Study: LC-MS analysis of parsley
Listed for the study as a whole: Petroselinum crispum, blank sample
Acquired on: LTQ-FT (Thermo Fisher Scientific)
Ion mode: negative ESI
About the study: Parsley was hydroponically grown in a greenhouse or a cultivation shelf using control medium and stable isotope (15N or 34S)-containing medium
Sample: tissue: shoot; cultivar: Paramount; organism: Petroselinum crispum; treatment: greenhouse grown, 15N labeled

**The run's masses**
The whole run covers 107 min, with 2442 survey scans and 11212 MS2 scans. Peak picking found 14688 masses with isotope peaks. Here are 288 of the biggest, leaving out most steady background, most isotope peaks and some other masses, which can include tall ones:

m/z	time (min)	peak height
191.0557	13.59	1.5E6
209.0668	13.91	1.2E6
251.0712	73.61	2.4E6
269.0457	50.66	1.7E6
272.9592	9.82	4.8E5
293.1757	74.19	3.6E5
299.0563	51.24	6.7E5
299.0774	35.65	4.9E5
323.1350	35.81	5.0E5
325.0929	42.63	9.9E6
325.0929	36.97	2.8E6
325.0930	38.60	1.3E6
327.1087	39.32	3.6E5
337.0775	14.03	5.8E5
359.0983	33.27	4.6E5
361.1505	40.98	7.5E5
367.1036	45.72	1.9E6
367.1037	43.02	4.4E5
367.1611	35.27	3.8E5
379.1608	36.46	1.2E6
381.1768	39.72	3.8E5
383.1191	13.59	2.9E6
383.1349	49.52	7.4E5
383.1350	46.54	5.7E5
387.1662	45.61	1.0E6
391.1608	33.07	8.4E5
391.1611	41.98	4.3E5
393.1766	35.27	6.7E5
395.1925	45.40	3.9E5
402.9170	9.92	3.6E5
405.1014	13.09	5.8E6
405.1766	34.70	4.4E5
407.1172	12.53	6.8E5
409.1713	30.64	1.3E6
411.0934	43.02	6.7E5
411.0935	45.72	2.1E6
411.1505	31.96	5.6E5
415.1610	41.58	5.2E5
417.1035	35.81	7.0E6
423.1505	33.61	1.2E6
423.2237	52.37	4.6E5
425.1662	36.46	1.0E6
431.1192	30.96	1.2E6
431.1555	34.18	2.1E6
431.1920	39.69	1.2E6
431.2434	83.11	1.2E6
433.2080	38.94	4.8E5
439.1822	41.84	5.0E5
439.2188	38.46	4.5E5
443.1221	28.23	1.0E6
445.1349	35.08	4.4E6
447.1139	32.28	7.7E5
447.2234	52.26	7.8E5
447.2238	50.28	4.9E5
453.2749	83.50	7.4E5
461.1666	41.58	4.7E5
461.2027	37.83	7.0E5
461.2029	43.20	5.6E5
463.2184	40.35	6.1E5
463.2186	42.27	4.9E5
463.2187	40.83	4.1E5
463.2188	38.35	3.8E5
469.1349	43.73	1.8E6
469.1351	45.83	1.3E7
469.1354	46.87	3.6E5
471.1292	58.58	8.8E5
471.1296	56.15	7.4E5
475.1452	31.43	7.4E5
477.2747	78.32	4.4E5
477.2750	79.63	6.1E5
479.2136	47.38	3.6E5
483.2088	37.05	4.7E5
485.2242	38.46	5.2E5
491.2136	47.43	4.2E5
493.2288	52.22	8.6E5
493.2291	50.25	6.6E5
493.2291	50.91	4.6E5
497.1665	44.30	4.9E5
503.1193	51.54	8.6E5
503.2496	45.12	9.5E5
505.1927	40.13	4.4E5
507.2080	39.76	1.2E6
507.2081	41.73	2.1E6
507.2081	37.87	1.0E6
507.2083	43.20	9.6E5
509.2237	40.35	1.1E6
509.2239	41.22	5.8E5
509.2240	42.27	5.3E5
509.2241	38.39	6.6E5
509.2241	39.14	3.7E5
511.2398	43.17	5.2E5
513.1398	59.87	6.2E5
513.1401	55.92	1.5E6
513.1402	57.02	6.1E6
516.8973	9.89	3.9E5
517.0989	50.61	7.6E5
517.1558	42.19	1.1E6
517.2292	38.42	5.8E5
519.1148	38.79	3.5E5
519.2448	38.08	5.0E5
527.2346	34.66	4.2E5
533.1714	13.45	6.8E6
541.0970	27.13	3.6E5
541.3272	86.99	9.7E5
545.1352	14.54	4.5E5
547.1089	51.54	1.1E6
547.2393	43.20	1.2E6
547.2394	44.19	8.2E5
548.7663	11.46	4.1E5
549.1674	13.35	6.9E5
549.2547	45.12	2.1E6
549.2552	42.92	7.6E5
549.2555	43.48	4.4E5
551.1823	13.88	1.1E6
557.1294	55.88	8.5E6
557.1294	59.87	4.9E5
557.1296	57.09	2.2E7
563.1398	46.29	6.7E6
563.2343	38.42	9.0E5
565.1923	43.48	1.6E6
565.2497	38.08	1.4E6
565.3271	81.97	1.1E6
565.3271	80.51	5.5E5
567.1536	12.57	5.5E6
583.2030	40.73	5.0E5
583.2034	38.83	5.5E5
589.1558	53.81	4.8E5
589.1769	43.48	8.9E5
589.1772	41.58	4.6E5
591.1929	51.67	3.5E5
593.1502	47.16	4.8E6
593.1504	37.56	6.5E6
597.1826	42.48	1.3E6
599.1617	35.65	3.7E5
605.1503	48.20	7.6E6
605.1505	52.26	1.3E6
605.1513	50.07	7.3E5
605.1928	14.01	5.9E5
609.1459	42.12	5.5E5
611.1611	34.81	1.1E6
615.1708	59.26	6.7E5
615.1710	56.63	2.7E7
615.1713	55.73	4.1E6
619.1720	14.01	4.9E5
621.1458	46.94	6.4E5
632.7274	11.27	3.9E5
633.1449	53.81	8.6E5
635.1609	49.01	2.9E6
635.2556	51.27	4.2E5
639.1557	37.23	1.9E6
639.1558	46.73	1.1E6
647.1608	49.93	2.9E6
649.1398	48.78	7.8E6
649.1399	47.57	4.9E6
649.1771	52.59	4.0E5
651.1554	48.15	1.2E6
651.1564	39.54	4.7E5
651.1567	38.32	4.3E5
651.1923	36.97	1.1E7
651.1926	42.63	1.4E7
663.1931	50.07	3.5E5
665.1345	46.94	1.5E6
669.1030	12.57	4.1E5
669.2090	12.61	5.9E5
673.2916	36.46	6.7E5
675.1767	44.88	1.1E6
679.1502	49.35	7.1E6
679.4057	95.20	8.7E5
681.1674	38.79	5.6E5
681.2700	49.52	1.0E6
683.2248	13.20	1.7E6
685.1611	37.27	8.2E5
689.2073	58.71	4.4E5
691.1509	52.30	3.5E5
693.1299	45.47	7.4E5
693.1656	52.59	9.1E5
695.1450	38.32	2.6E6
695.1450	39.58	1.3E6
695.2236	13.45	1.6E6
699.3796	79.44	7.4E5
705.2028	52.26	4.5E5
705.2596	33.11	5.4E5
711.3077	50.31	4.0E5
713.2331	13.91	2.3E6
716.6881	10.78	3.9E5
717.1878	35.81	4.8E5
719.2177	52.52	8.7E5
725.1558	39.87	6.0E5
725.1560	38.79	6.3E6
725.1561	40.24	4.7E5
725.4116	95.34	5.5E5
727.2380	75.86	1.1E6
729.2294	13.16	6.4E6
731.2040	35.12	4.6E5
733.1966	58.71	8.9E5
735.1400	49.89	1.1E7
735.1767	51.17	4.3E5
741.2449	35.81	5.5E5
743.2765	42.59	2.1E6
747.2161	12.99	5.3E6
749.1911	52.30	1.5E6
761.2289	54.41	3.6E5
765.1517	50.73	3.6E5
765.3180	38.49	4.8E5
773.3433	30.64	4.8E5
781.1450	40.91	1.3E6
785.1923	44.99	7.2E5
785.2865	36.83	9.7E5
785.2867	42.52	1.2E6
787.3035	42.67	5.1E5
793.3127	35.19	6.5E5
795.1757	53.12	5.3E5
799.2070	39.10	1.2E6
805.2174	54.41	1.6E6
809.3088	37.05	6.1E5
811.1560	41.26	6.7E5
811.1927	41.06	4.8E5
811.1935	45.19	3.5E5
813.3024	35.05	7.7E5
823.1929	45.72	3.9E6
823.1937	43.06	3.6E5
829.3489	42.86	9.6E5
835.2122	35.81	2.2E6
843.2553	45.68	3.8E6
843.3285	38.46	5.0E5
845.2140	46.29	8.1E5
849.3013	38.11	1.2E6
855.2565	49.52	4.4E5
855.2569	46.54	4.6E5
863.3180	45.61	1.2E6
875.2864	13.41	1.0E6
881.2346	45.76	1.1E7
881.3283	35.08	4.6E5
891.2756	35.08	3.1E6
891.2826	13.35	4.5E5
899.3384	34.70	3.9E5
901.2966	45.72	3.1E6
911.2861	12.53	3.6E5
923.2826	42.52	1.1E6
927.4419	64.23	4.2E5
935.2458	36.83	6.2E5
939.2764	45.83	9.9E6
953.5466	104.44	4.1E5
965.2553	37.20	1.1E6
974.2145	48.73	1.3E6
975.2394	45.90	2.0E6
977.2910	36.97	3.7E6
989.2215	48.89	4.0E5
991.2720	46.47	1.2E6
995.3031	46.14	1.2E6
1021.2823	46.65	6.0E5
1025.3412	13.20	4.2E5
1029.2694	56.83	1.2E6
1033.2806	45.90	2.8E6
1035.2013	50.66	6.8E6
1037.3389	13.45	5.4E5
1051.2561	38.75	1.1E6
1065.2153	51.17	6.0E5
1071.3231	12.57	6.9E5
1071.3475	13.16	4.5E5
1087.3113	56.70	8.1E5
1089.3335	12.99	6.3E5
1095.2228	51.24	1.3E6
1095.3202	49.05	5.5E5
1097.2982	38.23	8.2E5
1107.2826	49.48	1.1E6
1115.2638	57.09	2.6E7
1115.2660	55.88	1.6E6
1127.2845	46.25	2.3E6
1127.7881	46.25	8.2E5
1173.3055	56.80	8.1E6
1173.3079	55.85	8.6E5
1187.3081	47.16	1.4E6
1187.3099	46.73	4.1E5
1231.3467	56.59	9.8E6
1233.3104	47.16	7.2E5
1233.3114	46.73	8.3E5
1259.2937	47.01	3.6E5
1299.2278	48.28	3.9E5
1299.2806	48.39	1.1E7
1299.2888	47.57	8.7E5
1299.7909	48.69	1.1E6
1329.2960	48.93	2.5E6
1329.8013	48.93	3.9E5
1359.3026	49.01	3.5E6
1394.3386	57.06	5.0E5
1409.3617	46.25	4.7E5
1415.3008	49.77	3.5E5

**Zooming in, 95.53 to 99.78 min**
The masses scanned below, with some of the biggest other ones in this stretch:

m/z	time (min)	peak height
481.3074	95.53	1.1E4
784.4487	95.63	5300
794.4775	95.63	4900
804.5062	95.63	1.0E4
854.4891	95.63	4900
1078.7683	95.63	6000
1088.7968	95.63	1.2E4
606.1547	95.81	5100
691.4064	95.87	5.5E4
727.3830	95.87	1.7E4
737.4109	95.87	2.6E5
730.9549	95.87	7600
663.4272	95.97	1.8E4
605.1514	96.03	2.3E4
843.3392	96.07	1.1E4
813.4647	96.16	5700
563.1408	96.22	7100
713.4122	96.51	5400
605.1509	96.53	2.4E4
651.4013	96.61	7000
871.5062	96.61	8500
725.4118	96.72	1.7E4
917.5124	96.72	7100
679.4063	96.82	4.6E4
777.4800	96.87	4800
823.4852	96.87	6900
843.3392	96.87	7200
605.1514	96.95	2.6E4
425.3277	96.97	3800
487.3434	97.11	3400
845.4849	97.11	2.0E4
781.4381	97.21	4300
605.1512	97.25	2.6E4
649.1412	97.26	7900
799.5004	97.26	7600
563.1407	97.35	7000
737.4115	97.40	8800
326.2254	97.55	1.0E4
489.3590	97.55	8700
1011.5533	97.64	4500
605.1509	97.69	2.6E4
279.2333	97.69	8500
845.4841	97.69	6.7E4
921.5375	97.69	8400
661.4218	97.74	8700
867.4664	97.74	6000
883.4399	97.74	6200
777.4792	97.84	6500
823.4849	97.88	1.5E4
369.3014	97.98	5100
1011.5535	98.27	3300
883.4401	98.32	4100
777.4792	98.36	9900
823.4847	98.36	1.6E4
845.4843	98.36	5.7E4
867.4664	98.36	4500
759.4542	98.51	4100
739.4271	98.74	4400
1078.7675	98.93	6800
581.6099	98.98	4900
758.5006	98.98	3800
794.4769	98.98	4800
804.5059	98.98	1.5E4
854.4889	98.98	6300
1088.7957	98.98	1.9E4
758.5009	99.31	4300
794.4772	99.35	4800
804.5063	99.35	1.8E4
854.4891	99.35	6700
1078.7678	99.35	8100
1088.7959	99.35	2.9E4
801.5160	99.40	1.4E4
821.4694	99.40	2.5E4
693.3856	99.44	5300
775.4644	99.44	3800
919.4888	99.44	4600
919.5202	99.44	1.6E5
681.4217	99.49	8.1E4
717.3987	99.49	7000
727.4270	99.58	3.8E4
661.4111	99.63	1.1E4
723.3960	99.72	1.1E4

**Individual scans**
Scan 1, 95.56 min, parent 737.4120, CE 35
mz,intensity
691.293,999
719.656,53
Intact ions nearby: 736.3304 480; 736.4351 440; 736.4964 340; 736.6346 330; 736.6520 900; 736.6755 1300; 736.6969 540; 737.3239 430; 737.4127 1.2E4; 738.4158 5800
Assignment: Best ion formula, uncertain: C39H61O13-. This ion alone may not settle the call. Much of the strong signal is not assigned to this ion.

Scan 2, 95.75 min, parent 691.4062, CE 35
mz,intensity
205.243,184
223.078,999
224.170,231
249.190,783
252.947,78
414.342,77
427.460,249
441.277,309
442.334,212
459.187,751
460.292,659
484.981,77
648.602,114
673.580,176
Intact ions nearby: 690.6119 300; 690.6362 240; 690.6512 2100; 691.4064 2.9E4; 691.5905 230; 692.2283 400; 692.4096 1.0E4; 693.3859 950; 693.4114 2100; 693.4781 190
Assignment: Appears at about the same time as scan 1, and together they fit one molecule, C38H60O11, as [M+HCOO]- there and [M-H]- here. That would make the ion C38H59O11-.

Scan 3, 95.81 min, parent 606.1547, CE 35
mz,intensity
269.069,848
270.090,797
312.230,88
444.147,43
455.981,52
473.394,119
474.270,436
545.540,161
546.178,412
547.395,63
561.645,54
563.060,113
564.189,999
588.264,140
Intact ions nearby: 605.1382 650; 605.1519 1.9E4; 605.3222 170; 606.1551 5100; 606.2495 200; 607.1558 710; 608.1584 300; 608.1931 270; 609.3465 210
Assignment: Best ion formula, uncertain: C28H29O15-. What was isolated is the M+1 isotope of that ion.

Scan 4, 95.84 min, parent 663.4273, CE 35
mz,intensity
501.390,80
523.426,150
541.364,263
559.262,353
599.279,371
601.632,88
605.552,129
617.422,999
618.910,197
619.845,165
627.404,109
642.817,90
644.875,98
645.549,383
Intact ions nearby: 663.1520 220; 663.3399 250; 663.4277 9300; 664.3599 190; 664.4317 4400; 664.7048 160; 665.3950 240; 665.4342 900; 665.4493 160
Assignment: Best ion formula, uncertain: C41H59O7-. Much of the strong signal is not assigned to this ion.

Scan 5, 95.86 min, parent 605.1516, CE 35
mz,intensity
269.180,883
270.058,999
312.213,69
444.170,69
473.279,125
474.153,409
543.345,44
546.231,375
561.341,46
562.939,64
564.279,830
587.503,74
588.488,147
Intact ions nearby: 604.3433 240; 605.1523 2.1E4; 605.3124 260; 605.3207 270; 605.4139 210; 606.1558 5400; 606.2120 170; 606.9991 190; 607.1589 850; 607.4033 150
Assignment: Best ion formula, uncertain: C28H29O15-. Much of the strong signal is not assigned to this ion.

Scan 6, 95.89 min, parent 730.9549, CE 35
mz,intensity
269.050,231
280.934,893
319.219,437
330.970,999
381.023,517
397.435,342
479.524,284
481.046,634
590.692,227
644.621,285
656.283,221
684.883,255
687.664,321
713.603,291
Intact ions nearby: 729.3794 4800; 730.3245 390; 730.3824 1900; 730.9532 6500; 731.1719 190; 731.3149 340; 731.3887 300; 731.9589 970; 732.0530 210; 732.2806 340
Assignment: Tentative formulas, best first: C21H17O25P2- 0.26.

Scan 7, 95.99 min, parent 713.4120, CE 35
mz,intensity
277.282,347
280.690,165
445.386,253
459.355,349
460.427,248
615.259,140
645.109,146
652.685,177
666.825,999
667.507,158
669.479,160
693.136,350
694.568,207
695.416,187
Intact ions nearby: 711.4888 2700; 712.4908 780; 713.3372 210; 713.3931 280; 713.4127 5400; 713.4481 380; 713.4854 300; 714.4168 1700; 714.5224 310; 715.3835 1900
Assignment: Best ion formula, uncertain: C37H61O13-. Much of the strong signal is not assigned to this ion.

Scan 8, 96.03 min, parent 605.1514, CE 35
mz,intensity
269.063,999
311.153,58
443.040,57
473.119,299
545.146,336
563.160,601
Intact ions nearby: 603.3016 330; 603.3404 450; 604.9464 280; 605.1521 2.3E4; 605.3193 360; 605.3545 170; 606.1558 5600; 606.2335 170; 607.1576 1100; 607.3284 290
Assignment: Best ion formula, uncertain: C28H29O15-. A better scan would help confirm this.

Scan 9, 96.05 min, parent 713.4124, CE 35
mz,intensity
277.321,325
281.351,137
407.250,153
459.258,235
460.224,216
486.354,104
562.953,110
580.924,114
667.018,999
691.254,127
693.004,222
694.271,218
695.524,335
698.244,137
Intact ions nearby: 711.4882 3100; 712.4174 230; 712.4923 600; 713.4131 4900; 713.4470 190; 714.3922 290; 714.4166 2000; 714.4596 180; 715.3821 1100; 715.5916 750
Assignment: Best ion formula, uncertain: C37H61O13-. A better scan would help confirm this. Much of the strong signal is not assigned to this ion.

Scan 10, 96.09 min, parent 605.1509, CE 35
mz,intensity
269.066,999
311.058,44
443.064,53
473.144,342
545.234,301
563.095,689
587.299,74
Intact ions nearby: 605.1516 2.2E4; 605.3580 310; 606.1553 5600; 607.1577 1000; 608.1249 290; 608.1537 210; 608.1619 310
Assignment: Best ion formula, uncertain: C28H29O15-. Confidence 0.72.
Fragment ions: 473.144: C24H25O10-; 443.064: C21H15O11-; 269.066: C12H13O7-

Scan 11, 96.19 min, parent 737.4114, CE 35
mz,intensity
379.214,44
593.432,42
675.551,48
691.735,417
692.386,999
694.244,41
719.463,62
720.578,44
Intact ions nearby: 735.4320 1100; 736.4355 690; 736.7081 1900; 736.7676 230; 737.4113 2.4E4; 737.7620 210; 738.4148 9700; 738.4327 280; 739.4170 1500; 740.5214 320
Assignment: Best ion formula, uncertain: C39H61O13-. This ion alone may not settle the call. Much of the strong signal is not assigned to this ion.

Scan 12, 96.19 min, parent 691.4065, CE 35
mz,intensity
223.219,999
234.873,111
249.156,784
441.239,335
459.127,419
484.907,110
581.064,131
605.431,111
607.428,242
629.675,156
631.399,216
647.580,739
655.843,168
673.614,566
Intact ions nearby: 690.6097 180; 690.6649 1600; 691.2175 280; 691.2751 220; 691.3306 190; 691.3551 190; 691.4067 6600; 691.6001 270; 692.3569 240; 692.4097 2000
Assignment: This mass peaks at the same time as that of scan 1, and together they fit one molecule, C38H60O11, as [M+HCOO]- there and [M-H]- here. The ion is then C38H59O11-.

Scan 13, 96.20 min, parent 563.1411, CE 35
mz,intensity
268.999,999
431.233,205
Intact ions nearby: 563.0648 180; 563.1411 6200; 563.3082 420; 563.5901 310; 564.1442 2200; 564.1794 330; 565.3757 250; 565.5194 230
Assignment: Best ion formula, uncertain: C26H27O14-. A better scan would help confirm this. Confidence 0.73.

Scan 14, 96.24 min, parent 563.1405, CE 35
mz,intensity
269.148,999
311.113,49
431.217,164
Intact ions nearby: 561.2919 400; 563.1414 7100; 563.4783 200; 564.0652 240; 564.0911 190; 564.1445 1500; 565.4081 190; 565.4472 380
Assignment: Best ion formula, uncertain: C26H27O14-. A better scan would help confirm this. Much of the strong signal is not assigned to this ion.

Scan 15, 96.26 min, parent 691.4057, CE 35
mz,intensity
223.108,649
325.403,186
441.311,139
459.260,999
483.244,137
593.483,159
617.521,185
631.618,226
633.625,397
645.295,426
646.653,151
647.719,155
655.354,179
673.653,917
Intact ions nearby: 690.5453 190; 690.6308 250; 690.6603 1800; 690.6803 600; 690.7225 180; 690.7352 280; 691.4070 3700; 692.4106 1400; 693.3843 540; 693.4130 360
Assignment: This mass peaks at the same time as that of scan 1, and together they fit one molecule, C38H60O11, as [M+HCOO]- there and [M-H]- here. That would make the ion C38H59O11-.

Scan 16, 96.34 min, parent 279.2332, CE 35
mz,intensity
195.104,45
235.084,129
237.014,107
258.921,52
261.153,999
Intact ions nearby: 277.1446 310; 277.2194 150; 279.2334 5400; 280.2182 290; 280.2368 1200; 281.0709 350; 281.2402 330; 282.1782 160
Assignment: Best ion formula, uncertain: C18H31O2-. A better scan would help confirm this. Much of the strong signal is not assigned to this ion.

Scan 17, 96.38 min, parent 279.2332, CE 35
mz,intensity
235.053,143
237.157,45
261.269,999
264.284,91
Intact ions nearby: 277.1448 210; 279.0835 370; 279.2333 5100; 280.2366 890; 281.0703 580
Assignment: Best ion formula, uncertain: C18H31O2-. Much of the strong signal is not assigned to this ion.

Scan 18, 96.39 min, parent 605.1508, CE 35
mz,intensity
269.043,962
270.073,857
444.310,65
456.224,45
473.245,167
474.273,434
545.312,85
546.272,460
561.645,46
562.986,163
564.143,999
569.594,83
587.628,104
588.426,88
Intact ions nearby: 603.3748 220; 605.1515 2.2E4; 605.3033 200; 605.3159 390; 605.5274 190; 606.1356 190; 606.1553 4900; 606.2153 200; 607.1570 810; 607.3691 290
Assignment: Best ion formula, uncertain: C28H29O15-. Much of the strong signal is not assigned to this ion.

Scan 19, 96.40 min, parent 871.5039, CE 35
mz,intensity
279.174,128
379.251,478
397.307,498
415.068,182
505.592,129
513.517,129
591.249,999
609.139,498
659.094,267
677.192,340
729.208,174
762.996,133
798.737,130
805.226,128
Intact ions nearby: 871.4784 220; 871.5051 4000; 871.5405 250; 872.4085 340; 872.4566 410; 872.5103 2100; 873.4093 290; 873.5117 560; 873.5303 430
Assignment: Best ion formula, uncertain: C45H75O16-. A better scan would help confirm this. Much of the strong signal is not assigned to this ion.

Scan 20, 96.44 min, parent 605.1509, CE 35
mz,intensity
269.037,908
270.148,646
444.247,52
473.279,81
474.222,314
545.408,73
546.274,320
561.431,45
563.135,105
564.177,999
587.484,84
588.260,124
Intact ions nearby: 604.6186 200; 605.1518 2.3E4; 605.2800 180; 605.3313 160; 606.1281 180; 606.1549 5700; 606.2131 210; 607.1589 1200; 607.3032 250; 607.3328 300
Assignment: Best ion formula, uncertain: C28H29O15-. Much of the strong signal is not assigned to this ion.

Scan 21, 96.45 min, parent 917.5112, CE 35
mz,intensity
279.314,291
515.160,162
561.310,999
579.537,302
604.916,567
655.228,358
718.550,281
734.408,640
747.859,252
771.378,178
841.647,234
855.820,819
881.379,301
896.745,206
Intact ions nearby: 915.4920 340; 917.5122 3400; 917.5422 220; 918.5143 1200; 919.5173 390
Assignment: Best ion formula, uncertain: C46H77O18-. Much of the strong signal is not assigned to this ion.

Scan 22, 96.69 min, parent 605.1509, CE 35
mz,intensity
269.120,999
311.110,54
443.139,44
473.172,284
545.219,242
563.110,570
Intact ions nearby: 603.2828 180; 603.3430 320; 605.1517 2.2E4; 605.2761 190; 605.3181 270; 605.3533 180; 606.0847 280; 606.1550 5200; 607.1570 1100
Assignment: Best ion formula, uncertain: C28H29O15-. A better scan would help confirm this. Much of the strong signal is not assigned to this ion.

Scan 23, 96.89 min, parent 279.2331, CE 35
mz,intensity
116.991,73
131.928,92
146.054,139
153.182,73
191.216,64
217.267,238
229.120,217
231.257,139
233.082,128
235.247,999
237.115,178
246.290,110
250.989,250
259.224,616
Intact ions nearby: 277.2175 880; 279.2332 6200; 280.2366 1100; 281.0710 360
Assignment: Best ion formula, uncertain: C18H31O2-. A better scan would help confirm this. Much of the strong signal is not assigned to this ion.

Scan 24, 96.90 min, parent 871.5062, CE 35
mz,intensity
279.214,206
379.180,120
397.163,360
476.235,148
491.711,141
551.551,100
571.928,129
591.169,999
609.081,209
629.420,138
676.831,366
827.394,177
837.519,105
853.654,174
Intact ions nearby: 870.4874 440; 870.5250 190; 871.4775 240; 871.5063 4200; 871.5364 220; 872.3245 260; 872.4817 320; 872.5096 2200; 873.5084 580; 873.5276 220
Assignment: Best ion formula, uncertain: C45H75O16-. This ion alone may not settle the call. Much of the strong signal is not assigned to this ion.

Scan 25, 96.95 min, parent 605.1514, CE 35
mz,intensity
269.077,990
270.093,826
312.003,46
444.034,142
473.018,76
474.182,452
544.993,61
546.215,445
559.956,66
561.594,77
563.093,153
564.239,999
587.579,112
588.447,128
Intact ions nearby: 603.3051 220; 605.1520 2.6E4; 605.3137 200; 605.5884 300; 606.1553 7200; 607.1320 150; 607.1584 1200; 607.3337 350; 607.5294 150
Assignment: Best ion formula, uncertain: C28H29O15-. A better scan would help confirm this. Much of the strong signal is not assigned to this ion.

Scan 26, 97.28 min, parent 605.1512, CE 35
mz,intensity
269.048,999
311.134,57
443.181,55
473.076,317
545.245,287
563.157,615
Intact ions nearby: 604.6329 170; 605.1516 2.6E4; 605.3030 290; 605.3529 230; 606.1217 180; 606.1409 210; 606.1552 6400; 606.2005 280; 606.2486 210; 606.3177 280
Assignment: Best ion formula, uncertain: C28H29O15-. A better scan would help confirm this.

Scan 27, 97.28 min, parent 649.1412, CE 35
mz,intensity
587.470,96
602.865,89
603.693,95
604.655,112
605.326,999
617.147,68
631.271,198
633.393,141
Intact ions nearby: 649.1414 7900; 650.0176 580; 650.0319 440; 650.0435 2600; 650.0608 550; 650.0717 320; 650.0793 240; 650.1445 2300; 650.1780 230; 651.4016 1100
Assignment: Best ion formula, uncertain: C29H29O17-. Much of the strong signal is not assigned to this ion.

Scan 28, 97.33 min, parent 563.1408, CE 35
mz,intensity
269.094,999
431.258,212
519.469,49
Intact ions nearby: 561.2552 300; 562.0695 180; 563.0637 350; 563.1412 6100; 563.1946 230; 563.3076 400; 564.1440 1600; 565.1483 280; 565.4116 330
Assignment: Ion formula C26H27O14-; adduct and structure open. A better scan would help confirm this. Much of the strong signal is not assigned to this ion.

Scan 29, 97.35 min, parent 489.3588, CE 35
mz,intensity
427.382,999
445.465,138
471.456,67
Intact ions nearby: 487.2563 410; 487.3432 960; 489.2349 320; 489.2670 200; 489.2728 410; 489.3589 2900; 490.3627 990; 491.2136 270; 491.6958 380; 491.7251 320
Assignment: Best ion formula, uncertain: C30H49O5-. A better scan would help confirm this. Much of the strong signal is not assigned to this ion.

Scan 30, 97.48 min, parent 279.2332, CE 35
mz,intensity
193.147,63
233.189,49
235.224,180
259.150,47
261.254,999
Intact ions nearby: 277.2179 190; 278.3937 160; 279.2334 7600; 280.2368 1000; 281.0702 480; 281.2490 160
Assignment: Best ion formula, uncertain: C18H31O2-. Much of the strong signal is not assigned to this ion.

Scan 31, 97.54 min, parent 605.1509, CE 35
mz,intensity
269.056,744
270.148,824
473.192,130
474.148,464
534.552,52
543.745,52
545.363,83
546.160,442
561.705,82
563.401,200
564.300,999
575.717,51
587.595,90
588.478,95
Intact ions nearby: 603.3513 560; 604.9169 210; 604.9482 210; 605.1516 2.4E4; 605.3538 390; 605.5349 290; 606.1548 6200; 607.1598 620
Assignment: Best ion formula, uncertain: C28H29O15-. A better scan would help confirm this. Much of the strong signal is not assigned to this ion.

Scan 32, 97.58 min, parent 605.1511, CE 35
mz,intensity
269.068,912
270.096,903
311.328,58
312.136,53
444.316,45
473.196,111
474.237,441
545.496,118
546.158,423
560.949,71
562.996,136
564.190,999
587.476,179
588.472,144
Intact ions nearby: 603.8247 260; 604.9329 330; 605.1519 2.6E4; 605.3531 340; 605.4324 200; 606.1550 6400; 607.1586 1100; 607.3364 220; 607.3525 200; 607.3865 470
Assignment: Best ion formula, uncertain: C28H29O15-. Much of the strong signal is not assigned to this ion.

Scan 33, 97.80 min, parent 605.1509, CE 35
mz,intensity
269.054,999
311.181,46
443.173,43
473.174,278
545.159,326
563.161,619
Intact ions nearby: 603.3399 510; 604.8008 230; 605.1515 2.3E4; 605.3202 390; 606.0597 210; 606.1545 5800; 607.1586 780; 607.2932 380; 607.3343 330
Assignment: Best ion formula, uncertain: C28H29O15-. A better scan would help confirm this. Much of the strong signal is not assigned to this ion.

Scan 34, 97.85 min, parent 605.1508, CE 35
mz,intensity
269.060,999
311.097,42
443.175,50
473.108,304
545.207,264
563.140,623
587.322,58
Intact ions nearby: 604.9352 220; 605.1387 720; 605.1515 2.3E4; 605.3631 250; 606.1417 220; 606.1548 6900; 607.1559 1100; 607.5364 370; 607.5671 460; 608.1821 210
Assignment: Best ion formula, uncertain: C28H29O15-. Confidence 0.65.
Fragment ions: 563.140: C26H27O14- (loss of C2H2O); 473.108: C23H21O11-; 311.097: C11H19O10-

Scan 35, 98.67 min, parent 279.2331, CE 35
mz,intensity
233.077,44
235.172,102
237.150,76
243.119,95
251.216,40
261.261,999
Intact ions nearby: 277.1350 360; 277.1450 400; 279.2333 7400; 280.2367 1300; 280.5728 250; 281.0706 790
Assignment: Best ion formula, uncertain: C18H31O2-. This ion alone may not settle the call. Much of the strong signal is not assigned to this ion.

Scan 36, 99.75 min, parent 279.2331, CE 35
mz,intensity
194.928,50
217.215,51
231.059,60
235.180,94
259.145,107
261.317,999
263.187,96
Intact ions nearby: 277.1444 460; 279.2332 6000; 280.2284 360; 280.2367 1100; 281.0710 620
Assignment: Ion formula C18H31O2-; adduct and structure open. A better scan would help confirm this. Much of the strong signal is not assigned to this ion.

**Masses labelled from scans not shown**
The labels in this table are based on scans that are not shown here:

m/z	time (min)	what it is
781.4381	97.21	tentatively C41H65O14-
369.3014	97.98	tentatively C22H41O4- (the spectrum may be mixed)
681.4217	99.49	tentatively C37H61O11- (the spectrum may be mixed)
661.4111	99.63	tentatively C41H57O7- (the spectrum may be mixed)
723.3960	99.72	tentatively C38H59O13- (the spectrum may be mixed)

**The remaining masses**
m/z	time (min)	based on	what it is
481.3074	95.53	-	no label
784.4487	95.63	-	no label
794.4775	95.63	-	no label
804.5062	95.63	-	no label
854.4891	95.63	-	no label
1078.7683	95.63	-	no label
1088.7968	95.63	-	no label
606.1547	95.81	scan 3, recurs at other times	perhaps an isotope peak of C28H29O15- (perhaps background, or a peak's tail)
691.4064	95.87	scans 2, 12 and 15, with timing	probably [M-H]- of the molecule that gives 737.4109 (tentatively C38H60O11)
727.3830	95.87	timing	probably [M+Cl]- of the molecule that gives 737.4109 (tentatively C38H60O11)
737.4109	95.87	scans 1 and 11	tentatively C39H61O13- (the spectrum may be mixed), which with 691.4064 and 727.3830 fits [M+HCOO]- of C38H60O11
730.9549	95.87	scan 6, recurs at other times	no label (perhaps background, or a peak's tail)
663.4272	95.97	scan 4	tentatively C41H59O7- (the spectrum may be mixed)
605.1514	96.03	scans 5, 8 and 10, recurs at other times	tentatively C28H29O15- (the spectrum may be mixed) (perhaps background, or a peak's tail)
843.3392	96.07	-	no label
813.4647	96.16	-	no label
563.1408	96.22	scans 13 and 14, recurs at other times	tentatively C26H27O14- (perhaps background, or a peak's tail)
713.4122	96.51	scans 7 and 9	tentatively C37H61O13- (the spectrum may be mixed)
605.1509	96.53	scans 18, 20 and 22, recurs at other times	tentatively C28H29O15- (the spectrum may be mixed) (perhaps background, or a peak's tail)
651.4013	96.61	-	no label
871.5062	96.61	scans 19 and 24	tentatively C45H75O16- (the spectrum may be mixed)
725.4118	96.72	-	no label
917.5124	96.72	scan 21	tentatively C46H77O18- (the spectrum may be mixed)
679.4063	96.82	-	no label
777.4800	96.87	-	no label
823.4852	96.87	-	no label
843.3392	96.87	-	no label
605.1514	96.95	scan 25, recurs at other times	tentatively C28H29O15- (the spectrum may be mixed) (perhaps background, or a peak's tail)
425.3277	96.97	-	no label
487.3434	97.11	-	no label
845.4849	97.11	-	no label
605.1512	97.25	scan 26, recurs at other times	tentatively C28H29O15- (perhaps background, or a peak's tail)
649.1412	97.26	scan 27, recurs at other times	tentatively C29H29O17- (the spectrum may be mixed) (perhaps background, or a peak's tail)
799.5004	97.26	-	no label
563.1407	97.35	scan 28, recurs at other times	probably C26H27O14- (the spectrum may be mixed) (perhaps background, or a peak's tail)
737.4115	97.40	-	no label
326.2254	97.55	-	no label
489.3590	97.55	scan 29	tentatively C30H49O5- (the spectrum may be mixed)
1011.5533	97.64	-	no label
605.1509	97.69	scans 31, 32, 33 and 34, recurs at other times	tentatively C28H29O15- (the spectrum may be mixed) (perhaps background, or a peak's tail)
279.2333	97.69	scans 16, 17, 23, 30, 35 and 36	tentatively C18H31O2- (the spectrum may be mixed)
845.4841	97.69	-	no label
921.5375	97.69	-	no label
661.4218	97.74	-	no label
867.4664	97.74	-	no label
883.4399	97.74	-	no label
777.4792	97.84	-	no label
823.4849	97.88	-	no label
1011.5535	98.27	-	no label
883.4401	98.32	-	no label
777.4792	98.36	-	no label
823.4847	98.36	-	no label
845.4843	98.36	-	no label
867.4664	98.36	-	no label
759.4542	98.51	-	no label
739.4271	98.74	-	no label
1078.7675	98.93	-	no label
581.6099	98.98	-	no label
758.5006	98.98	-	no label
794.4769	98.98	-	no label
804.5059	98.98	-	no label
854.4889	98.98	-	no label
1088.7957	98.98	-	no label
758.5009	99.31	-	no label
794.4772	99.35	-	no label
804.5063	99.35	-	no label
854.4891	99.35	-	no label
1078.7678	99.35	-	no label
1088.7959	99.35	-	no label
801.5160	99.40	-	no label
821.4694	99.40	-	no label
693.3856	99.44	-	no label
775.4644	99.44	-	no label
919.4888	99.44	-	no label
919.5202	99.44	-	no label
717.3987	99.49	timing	probably [M+Cl]- of the molecule that gives 681.4217 (tentatively C37H62O11)
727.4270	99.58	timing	probably [M+HCOO]- of the molecule that gives 681.4217 (tentatively C37H62O11)

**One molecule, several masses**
- At 95.87 min, 3 masses probably come from one molecule, C38H60O11: 737.4109 [M+HCOO]-, 691.4064 [M-H]- and 727.3830 [M+Cl]-.
- At 99.49 min, 3 masses probably come from one molecule, C37H62O11: 681.4217 [M-H]-, 727.4270 [M+HCOO]- and 717.3987 [M+Cl]-.